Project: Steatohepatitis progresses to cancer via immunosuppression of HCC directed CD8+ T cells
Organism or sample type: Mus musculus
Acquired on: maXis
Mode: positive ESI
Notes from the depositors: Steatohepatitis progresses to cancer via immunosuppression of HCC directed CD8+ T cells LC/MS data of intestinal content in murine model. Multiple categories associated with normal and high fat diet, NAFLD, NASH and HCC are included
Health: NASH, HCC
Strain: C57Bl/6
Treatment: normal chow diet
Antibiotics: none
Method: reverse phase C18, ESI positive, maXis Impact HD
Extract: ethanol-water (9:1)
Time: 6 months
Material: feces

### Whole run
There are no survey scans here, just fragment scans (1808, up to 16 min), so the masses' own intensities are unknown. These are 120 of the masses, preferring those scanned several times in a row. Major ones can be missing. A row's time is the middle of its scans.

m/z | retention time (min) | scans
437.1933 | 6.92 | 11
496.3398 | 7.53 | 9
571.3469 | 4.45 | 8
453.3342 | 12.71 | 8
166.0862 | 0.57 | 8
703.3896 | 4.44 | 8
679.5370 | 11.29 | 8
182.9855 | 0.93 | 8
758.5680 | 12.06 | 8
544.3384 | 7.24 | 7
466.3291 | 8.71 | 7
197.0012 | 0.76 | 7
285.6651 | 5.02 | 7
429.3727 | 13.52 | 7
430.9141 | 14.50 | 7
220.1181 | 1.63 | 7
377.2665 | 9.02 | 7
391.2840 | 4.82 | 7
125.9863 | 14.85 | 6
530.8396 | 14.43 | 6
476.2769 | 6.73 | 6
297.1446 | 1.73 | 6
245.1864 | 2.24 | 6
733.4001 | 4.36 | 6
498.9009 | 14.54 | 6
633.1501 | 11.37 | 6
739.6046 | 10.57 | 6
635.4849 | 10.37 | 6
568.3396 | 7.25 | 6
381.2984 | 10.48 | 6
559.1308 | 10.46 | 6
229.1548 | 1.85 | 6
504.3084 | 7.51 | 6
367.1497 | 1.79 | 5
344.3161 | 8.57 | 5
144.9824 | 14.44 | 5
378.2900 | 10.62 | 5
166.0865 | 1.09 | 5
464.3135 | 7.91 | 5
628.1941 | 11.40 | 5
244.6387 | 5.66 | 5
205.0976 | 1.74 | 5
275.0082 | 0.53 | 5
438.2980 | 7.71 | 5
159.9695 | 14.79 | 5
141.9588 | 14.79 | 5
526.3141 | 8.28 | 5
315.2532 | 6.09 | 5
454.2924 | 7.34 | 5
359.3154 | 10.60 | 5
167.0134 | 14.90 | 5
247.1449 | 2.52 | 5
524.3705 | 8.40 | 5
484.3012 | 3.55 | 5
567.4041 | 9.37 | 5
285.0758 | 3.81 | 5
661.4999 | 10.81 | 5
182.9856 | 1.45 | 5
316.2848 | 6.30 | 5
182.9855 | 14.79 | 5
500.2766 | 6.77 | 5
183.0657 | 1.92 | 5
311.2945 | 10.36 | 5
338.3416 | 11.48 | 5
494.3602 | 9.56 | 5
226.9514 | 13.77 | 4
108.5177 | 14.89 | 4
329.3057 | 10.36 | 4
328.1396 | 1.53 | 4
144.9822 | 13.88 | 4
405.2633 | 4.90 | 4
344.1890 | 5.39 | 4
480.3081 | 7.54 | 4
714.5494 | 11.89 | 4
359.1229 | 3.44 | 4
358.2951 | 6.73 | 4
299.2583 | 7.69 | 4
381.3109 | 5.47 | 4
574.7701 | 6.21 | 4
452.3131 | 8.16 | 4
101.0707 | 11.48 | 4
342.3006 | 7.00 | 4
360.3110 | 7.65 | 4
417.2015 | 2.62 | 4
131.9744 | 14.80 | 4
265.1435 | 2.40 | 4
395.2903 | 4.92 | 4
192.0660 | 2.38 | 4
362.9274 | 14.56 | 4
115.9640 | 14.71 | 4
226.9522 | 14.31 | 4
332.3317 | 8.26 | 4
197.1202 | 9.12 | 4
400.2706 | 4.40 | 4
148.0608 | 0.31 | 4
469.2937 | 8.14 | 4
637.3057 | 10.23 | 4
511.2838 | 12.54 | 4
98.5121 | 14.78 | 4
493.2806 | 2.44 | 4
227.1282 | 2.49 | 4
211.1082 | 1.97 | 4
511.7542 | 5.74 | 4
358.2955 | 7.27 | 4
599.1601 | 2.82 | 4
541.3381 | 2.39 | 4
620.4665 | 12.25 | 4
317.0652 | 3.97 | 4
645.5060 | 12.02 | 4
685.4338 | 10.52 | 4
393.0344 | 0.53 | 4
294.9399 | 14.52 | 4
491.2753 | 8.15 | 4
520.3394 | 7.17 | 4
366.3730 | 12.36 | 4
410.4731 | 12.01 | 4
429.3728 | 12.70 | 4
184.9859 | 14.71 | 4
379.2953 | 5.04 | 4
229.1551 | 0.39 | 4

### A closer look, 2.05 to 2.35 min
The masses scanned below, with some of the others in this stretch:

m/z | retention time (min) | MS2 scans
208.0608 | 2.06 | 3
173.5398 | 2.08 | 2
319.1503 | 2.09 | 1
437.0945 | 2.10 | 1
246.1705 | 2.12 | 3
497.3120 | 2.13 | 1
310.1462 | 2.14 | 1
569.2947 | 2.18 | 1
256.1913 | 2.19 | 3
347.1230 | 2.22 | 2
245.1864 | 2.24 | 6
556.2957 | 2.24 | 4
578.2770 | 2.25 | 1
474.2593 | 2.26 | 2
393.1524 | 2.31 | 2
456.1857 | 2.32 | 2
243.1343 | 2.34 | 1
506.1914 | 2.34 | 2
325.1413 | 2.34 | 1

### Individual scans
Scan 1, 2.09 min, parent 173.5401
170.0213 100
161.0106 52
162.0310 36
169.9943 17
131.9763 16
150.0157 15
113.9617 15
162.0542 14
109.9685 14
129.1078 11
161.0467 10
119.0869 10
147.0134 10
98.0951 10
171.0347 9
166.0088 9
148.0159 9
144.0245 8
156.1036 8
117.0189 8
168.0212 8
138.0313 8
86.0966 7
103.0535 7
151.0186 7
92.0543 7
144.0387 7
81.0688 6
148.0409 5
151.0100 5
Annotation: No annotation.

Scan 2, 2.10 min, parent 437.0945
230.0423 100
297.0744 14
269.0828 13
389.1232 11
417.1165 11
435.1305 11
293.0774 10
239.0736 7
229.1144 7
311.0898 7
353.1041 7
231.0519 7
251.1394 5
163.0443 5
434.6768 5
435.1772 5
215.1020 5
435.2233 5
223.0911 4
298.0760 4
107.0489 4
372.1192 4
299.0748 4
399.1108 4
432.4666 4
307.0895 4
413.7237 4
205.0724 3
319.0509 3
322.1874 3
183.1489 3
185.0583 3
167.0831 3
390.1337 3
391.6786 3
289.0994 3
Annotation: Tentative composition C20H18N2NaO8+. A better scan would help confirm this.
Annotated peaks: 269.0828: C16H13O4+ (loss of C4H5N2NaO4); 353.1041: C20H17O6+ (loss of HN2NaO2)

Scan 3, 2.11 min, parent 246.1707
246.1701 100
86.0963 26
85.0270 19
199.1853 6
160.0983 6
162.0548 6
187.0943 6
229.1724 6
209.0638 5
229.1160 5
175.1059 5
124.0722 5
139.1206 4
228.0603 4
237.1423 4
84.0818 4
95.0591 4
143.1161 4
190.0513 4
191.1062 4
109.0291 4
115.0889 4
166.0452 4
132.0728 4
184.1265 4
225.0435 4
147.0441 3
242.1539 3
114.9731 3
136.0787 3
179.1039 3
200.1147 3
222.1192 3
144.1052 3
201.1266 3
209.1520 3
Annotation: Tentative composition C12H24NO4+.

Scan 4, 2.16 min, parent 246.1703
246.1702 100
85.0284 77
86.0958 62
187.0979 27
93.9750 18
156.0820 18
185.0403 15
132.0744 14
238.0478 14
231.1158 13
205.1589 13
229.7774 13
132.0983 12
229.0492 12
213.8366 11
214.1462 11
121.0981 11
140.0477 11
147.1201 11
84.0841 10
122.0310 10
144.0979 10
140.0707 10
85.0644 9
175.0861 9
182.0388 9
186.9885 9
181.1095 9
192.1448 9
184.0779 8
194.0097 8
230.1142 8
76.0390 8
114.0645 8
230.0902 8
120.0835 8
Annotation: Tentative composition C12H24NO4+.

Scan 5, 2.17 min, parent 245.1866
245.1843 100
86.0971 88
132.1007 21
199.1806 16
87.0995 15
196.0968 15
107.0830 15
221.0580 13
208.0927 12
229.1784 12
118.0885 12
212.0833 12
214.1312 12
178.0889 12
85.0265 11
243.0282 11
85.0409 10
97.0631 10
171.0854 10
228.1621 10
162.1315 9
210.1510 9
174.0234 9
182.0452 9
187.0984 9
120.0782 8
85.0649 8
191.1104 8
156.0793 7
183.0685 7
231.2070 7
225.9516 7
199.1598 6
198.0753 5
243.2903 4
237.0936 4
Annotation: C12H25N2O3+; most likely C12H24N2O3 as [M+H]+. No structure assigned. Class: Carboxylic acids and derivatives.
Annotated peaks: 85.0409: C3H5N2O+ (loss of C9H20O2); 85.0649: C5H9O+ (loss of C7H16N2O2); 86.0971: C5H12N+ (loss of C7H13NO3); 97.0631: C6H9O+ (loss of C6H16N2O2); 107.0830: C3H11N2O2+ (loss of C9H14O); 132.1007: C6H14NO2+ (loss of C6H11NO); 199.1806: C11H23N2O+ (loss of CH2O2); 210.1510: C12H20NO2+ (loss of H2O + NH3); 245.1843: precursor
Ranked candidates for C12H24N2O3 [M+H]+: Leucylleucine, CC(C)CC(N)C(=O)NC(CC(C)C)C(=O)O (0.10); H-Leu-Ile-OH, CCC(C)C(NC(=O)C(N)CC(C)C)C(=O)O (0.08); not listed (0.82)

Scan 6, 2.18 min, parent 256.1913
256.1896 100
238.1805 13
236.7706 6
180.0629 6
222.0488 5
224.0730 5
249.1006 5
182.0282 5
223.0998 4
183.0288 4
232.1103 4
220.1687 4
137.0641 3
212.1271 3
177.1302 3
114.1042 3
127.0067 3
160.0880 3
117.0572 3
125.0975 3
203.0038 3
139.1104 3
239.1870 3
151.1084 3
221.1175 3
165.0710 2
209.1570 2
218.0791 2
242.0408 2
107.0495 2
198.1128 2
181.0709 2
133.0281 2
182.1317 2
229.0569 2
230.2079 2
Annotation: Tentative composition C14H26NO3+.

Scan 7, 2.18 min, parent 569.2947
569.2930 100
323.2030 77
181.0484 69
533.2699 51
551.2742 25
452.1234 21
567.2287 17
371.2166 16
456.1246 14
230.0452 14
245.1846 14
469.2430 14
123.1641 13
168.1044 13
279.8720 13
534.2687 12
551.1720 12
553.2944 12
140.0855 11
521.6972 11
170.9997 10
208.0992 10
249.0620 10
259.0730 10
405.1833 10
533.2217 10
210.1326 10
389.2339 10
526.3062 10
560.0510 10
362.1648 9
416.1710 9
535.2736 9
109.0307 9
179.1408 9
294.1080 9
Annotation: Losses from the precursor: 2 H2O to 533.2699, C6H12O6 to 389.2339, C12H20O10 to 245.1846.

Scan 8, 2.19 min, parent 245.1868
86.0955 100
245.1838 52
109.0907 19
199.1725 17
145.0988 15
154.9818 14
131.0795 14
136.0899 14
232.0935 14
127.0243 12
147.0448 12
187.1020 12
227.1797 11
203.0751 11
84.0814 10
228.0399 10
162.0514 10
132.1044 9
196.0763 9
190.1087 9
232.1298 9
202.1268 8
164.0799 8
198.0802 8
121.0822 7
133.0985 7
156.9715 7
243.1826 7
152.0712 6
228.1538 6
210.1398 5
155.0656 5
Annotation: The ion is C12H25N2O3+. A better scan would help confirm this.

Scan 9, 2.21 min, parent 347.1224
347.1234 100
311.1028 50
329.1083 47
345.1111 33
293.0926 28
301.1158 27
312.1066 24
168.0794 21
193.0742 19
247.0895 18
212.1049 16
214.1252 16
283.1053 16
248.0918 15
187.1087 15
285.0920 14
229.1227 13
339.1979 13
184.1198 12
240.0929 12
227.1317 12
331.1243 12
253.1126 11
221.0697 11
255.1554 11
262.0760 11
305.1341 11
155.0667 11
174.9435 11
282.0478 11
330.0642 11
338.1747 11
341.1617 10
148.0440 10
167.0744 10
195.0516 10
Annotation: The ion is C17H19N2O6+. A better scan would help confirm this.

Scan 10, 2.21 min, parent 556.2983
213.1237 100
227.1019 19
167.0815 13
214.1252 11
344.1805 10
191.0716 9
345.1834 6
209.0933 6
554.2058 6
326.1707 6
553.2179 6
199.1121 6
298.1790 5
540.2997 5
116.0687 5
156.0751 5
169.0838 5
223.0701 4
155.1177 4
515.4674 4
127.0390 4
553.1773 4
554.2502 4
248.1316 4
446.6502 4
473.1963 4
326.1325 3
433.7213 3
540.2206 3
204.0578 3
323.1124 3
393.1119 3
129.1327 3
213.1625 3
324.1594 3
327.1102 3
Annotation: C25H42N5O9+; most likely C25H41N5O9 as [M+H]+. No structure assigned. A better scan would help confirm this.
Annotated peaks: 155.1177: C8H15N2O+; 156.0751: C6H10N3O2+; 167.0815: C8H11N2O2+; 191.0716: C11H11O3+; 199.1121: C14H15O+; 209.0933: C10H13N2O3+; 213.1237: C10H17N2O3+; 223.0701: C10H11N2O4+; 227.1019: C10H15N2O4+; 326.1707: C15H24N3O5+

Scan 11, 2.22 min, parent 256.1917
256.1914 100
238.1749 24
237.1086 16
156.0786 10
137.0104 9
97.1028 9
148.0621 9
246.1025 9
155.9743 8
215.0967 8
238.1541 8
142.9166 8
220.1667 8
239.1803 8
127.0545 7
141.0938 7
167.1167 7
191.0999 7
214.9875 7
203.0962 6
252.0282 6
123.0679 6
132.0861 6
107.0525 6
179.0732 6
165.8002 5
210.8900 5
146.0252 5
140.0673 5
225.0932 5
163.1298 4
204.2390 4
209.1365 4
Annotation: Tentative composition C14H26NO3+. A better scan would help confirm this.

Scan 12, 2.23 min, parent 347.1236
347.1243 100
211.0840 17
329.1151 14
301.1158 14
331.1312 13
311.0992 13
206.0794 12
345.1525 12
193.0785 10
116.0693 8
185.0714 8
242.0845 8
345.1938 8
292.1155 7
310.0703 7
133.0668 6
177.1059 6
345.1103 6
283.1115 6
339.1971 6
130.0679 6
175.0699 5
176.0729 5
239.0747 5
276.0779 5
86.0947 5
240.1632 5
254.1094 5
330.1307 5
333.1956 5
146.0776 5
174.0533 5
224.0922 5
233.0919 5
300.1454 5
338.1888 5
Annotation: Tentative composition C17H19N2O6+.

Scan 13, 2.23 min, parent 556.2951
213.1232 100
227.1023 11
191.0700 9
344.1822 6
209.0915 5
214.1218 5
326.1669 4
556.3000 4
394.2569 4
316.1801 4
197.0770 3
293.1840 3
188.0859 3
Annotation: C25H42N5O9+; most likely C25H41N5O9 as [M+H]+. No structure assigned. A better scan would help confirm this.
Annotated peaks: 191.0700: C11H11O3+; 209.0915: C10H13N2O3+; 213.1232: C10H17N2O3+; 214.1218: C14H16NO+; 227.1023: C10H15N2O4+; 326.1669: C10H24N5O7+; 556.3000: precursor

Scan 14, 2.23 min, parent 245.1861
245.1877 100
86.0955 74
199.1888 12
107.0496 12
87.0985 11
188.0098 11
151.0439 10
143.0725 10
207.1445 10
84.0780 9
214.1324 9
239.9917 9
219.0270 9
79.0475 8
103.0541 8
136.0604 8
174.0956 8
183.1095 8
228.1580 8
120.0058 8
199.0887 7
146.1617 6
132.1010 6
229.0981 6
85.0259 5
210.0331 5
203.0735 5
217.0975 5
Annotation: C12H25N2O3+; most likely C12H24N2O3 as [M+H]+. No structure assigned.

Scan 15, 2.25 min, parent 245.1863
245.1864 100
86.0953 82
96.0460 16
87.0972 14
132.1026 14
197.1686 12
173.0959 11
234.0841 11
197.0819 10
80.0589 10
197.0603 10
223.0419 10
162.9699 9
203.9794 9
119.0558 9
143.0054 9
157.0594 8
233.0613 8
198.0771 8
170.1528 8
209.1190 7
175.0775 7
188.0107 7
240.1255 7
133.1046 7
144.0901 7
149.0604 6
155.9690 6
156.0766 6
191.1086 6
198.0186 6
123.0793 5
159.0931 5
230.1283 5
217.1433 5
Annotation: C12H25N2O3+; most likely C12H24N2O3 as [M+H]+. No structure assigned.

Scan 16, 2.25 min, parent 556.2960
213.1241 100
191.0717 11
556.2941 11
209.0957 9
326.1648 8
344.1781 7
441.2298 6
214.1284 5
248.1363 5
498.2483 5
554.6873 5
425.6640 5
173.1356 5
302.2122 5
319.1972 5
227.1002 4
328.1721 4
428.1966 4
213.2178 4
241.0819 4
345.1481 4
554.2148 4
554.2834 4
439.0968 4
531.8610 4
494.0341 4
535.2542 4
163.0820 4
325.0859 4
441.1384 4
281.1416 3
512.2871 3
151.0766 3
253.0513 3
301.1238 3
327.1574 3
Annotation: C25H42N5O9+; most likely C25H41N5O9 as [M+H]+. No structure assigned. A better scan would help confirm this.
Annotated peaks: 191.0717: C11H11O3+; 209.0957: C15H13O+; 213.1241: C10H17N2O3+; 241.0819: C10H13N2O5+; 248.1363: C8H18N5O4+; 302.2122: C19H28NO2+; 319.1972: C13H27N4O5+; 326.1648: C10H24N5O7+; 441.2298: C20H33N4O7+ (loss of C5H9NO2); 498.2483: C23H36N3O9+ (loss of C2H6N2); 556.2941: precursor

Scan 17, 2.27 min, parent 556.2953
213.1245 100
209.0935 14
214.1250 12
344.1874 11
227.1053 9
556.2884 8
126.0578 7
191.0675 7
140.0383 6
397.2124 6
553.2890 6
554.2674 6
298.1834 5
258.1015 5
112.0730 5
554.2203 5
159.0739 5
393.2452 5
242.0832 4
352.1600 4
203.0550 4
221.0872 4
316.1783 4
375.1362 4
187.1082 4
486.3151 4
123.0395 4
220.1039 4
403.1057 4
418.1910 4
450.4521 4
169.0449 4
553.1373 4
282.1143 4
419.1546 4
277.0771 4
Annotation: C25H42N5O9+; most likely C25H41N5O9 as [M+H]+. No structure assigned. A better scan would help confirm this.
Annotated peaks: 123.0395: C2H7N2O4+; 187.1082: C8H15N2O3+; 191.0675: C6H11N2O5+; 209.0935: C10H13N2O3+; 213.1245: C10H17N2O3+; 220.1039: C6H14N5O4+; 221.0872: C6H13N4O5+; 227.1053: C15H15O2+; 298.1834: C12H28NO7+; 344.1874: C20H26NO4+; 375.1362: C15H23N2O9+ (loss of C10H19N3); 397.2124: C23H29N2O4+; 418.1910: C16H28N5O8+ (loss of C9H14O)

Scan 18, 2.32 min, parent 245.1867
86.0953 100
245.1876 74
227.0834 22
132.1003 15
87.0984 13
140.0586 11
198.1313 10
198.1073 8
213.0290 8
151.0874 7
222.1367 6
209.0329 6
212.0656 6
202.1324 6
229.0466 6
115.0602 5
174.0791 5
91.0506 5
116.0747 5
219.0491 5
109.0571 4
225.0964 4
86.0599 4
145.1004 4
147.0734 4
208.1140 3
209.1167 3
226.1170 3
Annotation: C12H25N2O3+; most likely C12H24N2O3 as [M+H]+. No structure assigned. Class: Carboxylic acids and derivatives.
Annotated peaks: 86.0953: C5H12N+ (loss of C7H13NO3); 91.0506: C2H7N2O2+ (loss of C10H18O); 132.1003: C6H14NO2+ (loss of C6H11NO); 245.1876: precursor
Ranked candidates for C12H24N2O3 [M+H]+: Leucylleucine, CC(C)CC(N)C(=O)NC(CC(C)C)C(=O)O (0.19); H-Leu-Ile-OH, CCC(C)C(NC(=O)C(N)CC(C)C)C(=O)O (0.04); not listed (0.77)

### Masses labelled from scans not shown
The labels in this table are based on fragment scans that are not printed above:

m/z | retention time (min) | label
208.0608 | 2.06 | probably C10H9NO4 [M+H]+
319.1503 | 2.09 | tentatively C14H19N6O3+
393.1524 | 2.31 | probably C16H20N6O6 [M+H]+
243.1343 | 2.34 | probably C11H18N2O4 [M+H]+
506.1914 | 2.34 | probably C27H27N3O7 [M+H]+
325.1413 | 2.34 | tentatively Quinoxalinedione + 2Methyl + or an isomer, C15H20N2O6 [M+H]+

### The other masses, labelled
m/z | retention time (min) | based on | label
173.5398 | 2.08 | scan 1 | unassigned
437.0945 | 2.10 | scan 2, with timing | probably [2M+Na]+ of the molecule that gives 208.0608 (C10H9NO4)
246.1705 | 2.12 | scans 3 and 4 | tentatively C12H24NO4+
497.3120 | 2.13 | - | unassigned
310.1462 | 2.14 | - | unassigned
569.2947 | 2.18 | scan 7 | unassigned
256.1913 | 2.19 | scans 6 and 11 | tentatively C14H26NO3+
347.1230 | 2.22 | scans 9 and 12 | probably C17H19N2O6+
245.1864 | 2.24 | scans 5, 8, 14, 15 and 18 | probably C12H24N2O3 [M+H]+
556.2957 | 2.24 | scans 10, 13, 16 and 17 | probably C25H41N5O9 [M+H]+
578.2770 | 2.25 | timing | probably [M+Na]+ of the molecule that gives 556.2957 (C25H41N5O9)
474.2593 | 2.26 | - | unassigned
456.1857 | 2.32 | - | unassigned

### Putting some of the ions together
- At 2.06 min, 2 masses probably come from one molecule, C10H9NO4: 208.0608 [M+H]+ and 437.0945 [2M+Na]+.
- At 2.24 min, 2 masses probably come from one molecule, C25H41N5O9: 556.2957 [M+H]+ and 578.2770 [M+Na]+.